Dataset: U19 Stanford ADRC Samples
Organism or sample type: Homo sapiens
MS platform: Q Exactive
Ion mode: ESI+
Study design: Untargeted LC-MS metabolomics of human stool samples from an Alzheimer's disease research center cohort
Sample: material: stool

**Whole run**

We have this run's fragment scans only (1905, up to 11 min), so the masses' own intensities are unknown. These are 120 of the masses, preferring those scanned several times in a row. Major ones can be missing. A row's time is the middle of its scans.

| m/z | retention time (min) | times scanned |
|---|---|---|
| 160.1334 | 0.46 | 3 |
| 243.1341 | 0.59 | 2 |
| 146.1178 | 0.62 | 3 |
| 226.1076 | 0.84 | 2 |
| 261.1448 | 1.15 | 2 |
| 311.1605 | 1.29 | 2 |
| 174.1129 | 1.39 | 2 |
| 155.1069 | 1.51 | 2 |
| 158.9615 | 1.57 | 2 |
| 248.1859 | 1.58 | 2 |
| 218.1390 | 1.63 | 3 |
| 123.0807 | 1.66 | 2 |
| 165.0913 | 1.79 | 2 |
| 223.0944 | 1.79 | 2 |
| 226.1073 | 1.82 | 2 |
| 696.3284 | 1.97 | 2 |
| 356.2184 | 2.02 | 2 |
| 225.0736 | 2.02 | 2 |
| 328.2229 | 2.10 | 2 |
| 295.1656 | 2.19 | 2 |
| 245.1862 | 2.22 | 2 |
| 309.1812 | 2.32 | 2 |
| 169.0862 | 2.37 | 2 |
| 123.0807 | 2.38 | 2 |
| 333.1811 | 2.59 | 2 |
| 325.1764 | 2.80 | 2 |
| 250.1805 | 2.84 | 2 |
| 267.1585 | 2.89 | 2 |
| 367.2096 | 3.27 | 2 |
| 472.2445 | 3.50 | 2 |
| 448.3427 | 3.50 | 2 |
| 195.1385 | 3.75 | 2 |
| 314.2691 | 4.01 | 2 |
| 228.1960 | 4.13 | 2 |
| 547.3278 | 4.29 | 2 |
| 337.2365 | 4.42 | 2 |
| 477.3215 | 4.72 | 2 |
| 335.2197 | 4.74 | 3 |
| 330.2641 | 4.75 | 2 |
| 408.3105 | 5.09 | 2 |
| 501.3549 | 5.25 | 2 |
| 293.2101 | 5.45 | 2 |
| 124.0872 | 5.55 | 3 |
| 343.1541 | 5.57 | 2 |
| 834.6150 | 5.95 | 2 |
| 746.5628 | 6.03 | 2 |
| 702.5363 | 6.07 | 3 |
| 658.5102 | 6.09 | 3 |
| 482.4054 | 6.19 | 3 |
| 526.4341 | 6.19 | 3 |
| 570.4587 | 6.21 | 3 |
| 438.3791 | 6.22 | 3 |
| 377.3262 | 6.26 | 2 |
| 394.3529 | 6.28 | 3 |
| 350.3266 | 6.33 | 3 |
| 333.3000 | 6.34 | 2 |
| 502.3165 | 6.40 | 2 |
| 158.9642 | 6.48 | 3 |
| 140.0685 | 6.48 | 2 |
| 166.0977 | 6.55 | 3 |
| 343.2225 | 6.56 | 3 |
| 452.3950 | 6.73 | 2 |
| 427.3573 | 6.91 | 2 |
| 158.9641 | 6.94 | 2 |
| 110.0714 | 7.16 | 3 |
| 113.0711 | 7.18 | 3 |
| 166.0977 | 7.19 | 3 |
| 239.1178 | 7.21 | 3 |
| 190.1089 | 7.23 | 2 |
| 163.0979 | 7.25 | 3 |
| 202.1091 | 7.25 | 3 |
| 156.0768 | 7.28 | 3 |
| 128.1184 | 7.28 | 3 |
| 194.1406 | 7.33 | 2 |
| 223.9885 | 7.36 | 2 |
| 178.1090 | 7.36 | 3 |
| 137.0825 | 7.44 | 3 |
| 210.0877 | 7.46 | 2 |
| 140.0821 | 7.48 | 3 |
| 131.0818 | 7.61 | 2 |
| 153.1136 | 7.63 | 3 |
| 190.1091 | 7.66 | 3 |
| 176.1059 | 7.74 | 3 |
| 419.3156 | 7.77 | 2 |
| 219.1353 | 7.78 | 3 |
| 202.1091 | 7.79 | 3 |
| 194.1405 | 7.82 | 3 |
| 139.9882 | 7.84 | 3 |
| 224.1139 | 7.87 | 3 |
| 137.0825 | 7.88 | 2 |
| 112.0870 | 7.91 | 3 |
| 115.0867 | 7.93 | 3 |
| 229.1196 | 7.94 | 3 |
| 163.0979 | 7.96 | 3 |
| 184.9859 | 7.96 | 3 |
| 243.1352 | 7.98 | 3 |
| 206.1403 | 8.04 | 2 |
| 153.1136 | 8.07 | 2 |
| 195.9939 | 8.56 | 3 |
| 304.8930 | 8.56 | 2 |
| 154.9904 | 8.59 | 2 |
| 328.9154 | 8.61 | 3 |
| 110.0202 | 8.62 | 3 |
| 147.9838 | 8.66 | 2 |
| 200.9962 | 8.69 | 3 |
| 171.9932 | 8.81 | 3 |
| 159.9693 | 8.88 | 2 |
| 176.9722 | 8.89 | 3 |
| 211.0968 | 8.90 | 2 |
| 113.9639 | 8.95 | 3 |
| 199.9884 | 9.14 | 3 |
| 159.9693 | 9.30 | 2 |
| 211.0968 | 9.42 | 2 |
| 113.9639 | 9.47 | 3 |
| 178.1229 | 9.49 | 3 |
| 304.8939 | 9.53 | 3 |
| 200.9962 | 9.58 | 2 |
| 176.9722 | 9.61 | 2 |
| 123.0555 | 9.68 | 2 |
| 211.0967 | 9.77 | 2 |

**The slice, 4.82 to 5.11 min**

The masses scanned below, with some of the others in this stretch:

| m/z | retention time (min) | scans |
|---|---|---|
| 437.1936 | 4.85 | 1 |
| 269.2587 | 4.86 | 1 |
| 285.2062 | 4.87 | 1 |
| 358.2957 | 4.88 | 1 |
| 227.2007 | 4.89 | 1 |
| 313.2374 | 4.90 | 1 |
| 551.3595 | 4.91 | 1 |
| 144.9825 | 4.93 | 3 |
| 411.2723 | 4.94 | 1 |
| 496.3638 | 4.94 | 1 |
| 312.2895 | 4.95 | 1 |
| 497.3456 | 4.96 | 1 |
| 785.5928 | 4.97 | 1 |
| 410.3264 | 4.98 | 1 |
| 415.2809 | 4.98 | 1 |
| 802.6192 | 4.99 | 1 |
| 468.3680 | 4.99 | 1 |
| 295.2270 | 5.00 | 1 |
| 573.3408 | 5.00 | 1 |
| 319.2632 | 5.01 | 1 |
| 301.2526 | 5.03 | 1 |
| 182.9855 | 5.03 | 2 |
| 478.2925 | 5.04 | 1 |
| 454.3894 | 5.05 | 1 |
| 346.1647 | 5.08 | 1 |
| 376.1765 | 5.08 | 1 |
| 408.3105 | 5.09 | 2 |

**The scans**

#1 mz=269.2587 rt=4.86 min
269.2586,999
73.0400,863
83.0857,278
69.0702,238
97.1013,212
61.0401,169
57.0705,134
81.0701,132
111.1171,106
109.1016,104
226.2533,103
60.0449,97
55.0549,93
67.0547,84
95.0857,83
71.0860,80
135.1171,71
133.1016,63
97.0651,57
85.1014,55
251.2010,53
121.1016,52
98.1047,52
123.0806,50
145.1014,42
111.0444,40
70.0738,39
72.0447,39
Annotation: Neutral losses: HNCO to 226.2533. Ion C16H33N2O+, likely [M+H]+ of C16H32N2O; structure open.

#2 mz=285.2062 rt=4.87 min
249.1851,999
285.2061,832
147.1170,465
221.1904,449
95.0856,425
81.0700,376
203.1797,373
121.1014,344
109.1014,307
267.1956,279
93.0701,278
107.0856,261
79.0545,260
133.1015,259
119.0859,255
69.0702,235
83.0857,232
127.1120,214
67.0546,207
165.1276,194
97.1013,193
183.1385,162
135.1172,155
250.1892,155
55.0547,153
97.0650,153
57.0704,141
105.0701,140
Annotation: Neutral losses: H2O to 267.1956, 2 H2O to 249.1851, CH2O2 + H2O to 221.1904. The ion is C16H29O4+.

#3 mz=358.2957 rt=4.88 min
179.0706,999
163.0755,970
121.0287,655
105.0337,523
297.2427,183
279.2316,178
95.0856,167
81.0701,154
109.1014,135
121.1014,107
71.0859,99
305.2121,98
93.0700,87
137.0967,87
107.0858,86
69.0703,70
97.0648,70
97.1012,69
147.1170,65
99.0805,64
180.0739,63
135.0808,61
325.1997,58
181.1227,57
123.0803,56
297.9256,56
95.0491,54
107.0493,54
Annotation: Ion formula probably C20H40NO4+. A better scan would help confirm this.

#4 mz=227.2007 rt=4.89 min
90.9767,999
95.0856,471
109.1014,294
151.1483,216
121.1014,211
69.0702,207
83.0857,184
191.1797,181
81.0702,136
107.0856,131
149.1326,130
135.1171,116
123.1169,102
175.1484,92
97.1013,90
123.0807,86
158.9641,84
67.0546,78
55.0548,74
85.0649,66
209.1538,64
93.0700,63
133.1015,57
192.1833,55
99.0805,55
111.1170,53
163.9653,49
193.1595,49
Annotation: Neutral losses: 2 H2O to 191.1797. Peaks explained: 151.1483 C11H19+, 121.1014 C9H13+, 109.1014 C8H13+, 95.0856 C7H11+. Ion C14H27O2+, likely [M+H]+ of C14H26O2; structure open.

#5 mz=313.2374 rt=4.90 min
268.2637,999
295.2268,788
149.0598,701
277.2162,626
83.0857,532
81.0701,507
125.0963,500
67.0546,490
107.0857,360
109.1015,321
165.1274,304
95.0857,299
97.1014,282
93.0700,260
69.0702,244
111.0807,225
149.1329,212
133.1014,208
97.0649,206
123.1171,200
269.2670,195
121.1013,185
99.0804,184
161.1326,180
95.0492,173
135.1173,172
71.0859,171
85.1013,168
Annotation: Neutral losses: H2O to 295.2268, 2 H2O to 277.2162. Fragment formulas: 295.2268 C18H31O3+, 149.0598 C9H9O2+. Ion C18H33O4+, likely [M+H]+ of C18H32O4; structure open.

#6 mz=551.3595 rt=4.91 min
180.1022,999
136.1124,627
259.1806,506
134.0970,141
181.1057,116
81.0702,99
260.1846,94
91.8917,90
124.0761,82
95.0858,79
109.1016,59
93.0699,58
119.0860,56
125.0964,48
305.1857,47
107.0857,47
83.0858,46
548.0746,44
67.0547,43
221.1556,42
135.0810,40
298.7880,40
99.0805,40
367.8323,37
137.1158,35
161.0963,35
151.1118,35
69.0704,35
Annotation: Fragments with one fitting formula: 136.1124 C9H14N+, 134.0970 C9H12N+, 124.0761 C7H10NO+, 95.0858 C7H11+, 81.0702 C6H9+. Tentative formulas, best first: C32H47N4O4+, score 0.11. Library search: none.

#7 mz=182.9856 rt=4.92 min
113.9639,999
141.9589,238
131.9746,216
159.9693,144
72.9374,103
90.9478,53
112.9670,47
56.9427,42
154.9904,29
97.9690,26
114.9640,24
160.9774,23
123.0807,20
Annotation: Reads as inorganic or metal-containing ion.

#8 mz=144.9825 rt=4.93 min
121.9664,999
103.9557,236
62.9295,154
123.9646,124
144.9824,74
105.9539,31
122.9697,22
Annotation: Reads as inorganic or metal-containing ion.

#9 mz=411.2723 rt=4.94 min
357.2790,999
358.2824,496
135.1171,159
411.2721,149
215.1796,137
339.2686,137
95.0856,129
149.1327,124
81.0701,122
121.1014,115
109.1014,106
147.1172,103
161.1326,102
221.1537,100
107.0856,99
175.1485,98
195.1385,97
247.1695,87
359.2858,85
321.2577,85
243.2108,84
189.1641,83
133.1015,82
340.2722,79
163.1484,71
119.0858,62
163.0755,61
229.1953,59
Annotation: Fragments with one fitting formula: 149.1327 C11H17+, 135.1171 C10H15+, 121.1014 C9H13+, 95.0856 C7H11+, 81.0701 C6H9+. Formula: undetermined. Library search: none.

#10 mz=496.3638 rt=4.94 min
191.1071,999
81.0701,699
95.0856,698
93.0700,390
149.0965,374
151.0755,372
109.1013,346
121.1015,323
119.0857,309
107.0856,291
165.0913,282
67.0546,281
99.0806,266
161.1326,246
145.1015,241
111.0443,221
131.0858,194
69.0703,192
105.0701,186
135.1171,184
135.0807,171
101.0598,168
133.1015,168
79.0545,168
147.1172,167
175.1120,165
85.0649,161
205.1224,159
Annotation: Fragments: 191.1071 C12H15O2+, 151.0755 C9H11O2+, 149.0965 C10H13O+, 95.0856 C7H11+, 93.0700 C7H9+, 81.0701 C6H9+. The ion is C28H50NO6+.

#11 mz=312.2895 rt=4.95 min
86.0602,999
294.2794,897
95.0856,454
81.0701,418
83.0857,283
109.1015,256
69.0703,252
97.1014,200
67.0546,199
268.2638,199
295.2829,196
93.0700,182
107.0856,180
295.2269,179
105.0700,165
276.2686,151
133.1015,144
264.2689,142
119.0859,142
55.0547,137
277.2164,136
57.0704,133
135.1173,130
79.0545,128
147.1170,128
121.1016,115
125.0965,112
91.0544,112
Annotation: Neutral losses: H2O to 294.2794, 2 H2O to 276.2686. Tentatively the lipid SPB 19:2;O2 (C19H37NO2, [M+H]+).

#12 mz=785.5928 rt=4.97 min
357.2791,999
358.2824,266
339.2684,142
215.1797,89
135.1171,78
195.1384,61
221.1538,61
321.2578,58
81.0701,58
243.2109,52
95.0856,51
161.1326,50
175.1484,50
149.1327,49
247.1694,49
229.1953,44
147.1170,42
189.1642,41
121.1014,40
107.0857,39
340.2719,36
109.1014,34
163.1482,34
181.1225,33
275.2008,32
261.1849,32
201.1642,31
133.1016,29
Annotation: The ion is C48H81O8+. Class: Steroids and steroid derivatives.

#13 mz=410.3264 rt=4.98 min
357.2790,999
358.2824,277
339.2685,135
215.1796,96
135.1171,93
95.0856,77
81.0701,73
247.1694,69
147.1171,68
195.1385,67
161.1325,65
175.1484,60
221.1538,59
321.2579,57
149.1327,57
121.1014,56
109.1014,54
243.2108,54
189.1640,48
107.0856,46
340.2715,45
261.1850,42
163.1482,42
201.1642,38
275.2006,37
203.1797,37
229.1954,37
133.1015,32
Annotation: [M+NH4]+, C24H40O4, CC(CCC(=O)O)C1CCC2C3CCC4CC(O)CCC4(C)C3CC(O)C12C, Deoxycholic acid [level 2] Could also be ChenoDeoxyCholic acid (CC(CCC(=O)O)C1CCC2C3C(O)CC4CC(O)CCC4(C)C3CCC12C). Belongs to Lipids and lipid-like molecules > Steroids and steroid derivatives.

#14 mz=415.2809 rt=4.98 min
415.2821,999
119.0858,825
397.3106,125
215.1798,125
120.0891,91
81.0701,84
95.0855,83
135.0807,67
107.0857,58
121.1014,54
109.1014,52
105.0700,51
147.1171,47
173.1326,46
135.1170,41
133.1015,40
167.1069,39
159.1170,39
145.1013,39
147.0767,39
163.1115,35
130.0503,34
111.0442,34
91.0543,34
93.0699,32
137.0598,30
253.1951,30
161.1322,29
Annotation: Elutes with scan 13, and together they fit one molecule, C24H40O4, as [M+NH4]+ there and [M+Na]+ here. So this ion is probably C24H40NaO4+.
Possible structures for C24H40O4 [M+Na]+ (probability): Deoxycholic acid, CC(CCC(=O)O)C1CCC2C3CCC4CC(O)CCC4(C)C3CC(O)C12C: 0.10 | ChenoDeoxyCholic acid, CC(CCC(=O)O)C1CCC2C3C(O)CC4CC(O)CCC4(C)C3CCC12C: 0.10 | Hyodeoxycholic acid, CC(CCC(=O)O)C1CCC2C3CC(O)C4CC(O)CCC4(C)C3CCC12C: 0.05 | CC(CCC(=O)O)C1CCC2C3CCC4CC(O)CCC4(C)C3C(O)CC12C: 0.04 | Isodeoxycholic acid, CC(CCC(=O)O)C1CCC2C3C(O)CC4CCCCC4(C)C3CC(O)C12C: 0.03 | something else: 0.68

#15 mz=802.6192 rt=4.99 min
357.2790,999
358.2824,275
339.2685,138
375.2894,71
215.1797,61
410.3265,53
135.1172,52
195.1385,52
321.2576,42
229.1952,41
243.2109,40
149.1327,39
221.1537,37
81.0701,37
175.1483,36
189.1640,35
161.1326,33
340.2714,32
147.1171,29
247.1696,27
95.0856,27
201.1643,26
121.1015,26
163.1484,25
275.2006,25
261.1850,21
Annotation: Comes out with scan 13, and together they fit one molecule, C24H40O4, as [M+NH4]+ there and [2M+NH4]+ here. The ion is then C48H84NO8+.

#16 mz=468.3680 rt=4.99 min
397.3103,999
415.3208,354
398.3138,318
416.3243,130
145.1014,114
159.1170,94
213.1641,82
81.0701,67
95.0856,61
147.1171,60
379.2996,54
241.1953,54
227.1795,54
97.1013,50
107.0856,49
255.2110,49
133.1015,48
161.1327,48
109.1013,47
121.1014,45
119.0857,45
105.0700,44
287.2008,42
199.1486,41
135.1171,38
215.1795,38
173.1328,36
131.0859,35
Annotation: Assigned product ions: 415.3208 C27H43O3+, 397.3103 C27H41O2+. [M+NH4]+ of trihydroxycholestanoic acid (C27H46O5); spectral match. CC(CCCC(C)C1CCC2C3C(O)CC4CC(O)CCC4(C)C3CC(O)C12C)C(=O)O. Belongs to Lipids and lipid-like molecules > Steroids and steroid derivatives.

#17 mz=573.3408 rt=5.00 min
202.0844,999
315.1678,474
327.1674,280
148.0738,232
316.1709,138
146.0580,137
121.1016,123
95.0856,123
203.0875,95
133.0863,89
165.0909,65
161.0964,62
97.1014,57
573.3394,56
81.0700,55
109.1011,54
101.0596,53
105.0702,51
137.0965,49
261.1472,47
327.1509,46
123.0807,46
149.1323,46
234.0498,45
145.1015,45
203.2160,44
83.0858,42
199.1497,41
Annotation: Fragments with one fitting formula: 133.0863 C6H13O3+, 121.1016 C9H13+, 97.1014 C7H13+, 95.0856 C7H11+, 81.0700 C6H9+. Formula: undetermined. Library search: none.

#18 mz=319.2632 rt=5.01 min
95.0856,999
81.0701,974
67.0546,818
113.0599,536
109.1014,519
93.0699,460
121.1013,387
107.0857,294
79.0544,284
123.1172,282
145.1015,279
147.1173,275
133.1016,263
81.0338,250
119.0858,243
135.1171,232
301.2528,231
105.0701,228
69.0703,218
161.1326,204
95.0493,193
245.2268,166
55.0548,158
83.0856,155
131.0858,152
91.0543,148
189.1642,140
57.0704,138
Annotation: Assigned product ions: 95.0856 C7H11+, 81.0701 C6H9+, 67.0546 C5H7+. The ion is C21H35O2+.

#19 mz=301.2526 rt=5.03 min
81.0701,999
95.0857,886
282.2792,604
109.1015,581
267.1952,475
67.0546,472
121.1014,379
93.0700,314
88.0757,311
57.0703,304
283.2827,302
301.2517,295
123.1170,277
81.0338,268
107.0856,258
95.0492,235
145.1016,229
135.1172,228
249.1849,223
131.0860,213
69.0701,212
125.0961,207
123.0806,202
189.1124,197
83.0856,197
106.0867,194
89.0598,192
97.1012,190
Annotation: Fragments: 109.1015 C8H13+, 95.0857 C7H11+, 81.0701 C6H9+, 67.0546 C5H7+. The ion is C21H33O+.

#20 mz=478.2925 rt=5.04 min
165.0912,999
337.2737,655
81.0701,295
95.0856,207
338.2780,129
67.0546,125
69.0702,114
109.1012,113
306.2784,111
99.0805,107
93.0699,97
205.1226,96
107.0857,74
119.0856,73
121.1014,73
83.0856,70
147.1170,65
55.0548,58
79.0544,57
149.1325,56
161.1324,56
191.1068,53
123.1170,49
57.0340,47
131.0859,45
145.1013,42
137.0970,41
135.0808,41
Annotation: Assigned product ions: 337.2737 C21H37O3+, 165.0912 C10H13O2+. LPE 18:2, C23H44NO7P, [M+H]+; lysophosphatidylethanolamine by its class-specific fragments. Double-bond position and branching are not determined.

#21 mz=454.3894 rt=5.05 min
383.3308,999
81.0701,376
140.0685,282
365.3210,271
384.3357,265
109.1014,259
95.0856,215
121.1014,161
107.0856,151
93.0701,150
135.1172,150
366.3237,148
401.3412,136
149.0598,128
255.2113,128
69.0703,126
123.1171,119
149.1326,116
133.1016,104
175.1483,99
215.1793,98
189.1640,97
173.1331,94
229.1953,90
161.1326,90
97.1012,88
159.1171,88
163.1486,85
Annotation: Ion C27H52NO4+, likely [M+NH4]+ of C27H48O4; structure open. Class: Steroids and steroid derivatives.
Possible structures for C27H48O4 [M+NH4]+ (probability): Cholestane-3,7,12,25-tetrol, CC(CCCC(C)(C)O)C1CCC2C3C(O)CC4CC(O)CCC4(C)C3CC(O)C12C: 0.11 | 5beta-cholestane-3alpha,7alpha,12alpha,26-tetrol, CC(CO)CCCC(C)C1CCC2C3C(O)CC4CC(O)CCC4(C)C3CC(O)C12C: 0.08 | 5beta-cholestane-3alpha,7alpha,12alpha,24-tetrol, CC(C)C(O)CCC(C)C1CCC2C3C(O)CC4CC(O)CCC4(C)C3CC(O)C12C: 0.05 | 5beta-Cholestane-3alpha,7alpha,12alpha,23-tetrol, CC(C)CC(O)CC(C)C1CCC2C3C(O)CC4CC(O)CCC4(C)C3CC(O)C12C: 0.03 | something else: 0.73

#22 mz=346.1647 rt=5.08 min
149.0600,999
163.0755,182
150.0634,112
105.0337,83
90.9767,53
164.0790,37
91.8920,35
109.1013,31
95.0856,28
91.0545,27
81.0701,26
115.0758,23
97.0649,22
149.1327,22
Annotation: Ion C19H24NO5+, likely [M+NH4]+ of C19H20O5; structure open.
Possible structures for C19H20O5 [M+NH4]+ (probability): 3-(2-benzoyloxyethoxy)propyl benzoate, O=C(OCCCOCCOC(=O)c1ccccc1)c1ccccc1: 0.29 | 2-(2-benzoyloxypropoxy)ethyl benzoate, CC(COCCOC(=O)c1ccccc1)OC(=O)c1ccccc1: 0.20 | 2-(1-benzoyloxypropan-2-yloxy)ethyl benzoate, CC(COC(=O)c1ccccc1)OCCOC(=O)c1ccccc1: 0.06 | something else: 0.45

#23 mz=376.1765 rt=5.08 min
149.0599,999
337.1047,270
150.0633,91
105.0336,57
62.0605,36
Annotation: C20H22O6, seen as [M+NH4]+; assigned to Triethylene glycol dibenzoate, O=C(OCCOCCOCCOC(=O)c1ccccc1)c1ccccc1. Class: Benzene and substituted derivatives.
Possible structures for C20H22O6 [M+NH4]+ (probability): Triethylene glycol dibenzoate, O=C(OCCOCCOCCOC(=O)c1ccccc1)c1ccccc1: 0.90 | something else: 0.10

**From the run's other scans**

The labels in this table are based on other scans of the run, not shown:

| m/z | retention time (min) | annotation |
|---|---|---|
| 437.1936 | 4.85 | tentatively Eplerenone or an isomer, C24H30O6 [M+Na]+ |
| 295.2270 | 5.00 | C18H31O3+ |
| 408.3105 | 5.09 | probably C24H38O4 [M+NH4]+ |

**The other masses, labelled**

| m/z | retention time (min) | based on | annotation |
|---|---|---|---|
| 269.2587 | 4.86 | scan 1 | probably C16H32N2O [M+H]+ |
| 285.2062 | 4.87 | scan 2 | C16H29O4+ |
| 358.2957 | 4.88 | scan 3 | tentatively C20H40NO4+ |
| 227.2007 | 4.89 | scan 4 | probably C14H26O2 [M+H]+ |
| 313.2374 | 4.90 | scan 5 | probably C18H32O4 [M+H]+ |
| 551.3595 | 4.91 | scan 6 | no label |
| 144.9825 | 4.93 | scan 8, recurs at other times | probably an inorganic or metal-containing ion (perhaps background, or a peak's tail) |
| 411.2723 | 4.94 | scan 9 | no label |
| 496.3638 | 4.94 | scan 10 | C28H50NO6+ |
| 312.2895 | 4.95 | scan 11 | tentatively SPB 19:2;O2, C19H37NO2 [M+H]+ |
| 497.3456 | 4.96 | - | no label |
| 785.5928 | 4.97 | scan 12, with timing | probably [2M+H]+ of the molecule that gives 410.3264 (putatively Deoxycholic acid or an isomer) |
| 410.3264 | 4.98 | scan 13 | putatively Deoxycholic acid or an isomer, C24H40O4 [M+NH4]+ |
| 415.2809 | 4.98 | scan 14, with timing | probably [M+Na]+ of the molecule that gives 410.3264 (putatively Deoxycholic acid or an isomer) |
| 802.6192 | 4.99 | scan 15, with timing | probably [2M+NH4]+ of the molecule that gives 410.3264 (putatively Deoxycholic acid or an isomer) |
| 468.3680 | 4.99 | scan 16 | putatively trihydroxycholestanoic acid, C27H46O5 [M+NH4]+ |
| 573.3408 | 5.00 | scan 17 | no label |
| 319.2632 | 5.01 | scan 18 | C21H35O2+ |
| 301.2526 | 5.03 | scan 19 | C21H33O+ |
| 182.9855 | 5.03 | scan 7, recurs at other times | probably an inorganic or metal-containing ion (perhaps background, or a peak's tail) |
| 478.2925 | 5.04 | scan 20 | LPE 18:2, C23H44NO7P [M+H]+ |
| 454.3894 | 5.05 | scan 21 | probably C27H48O4 [M+NH4]+ |
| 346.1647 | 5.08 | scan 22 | probably C19H20O5 [M+NH4]+ |
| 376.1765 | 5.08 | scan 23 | Triethylene glycol dibenzoate, C20H22O6 [M+NH4]+, usually a lab contaminant |

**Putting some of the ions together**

- At 4.98 min, 4 masses probably come from one molecule, putatively Deoxycholic acid or an isomer (C24H40O4): 410.3264 [M+NH4]+, 415.2809 [M+Na]+, 785.5928 [2M+H]+ and 802.6192 [2M+NH4]+.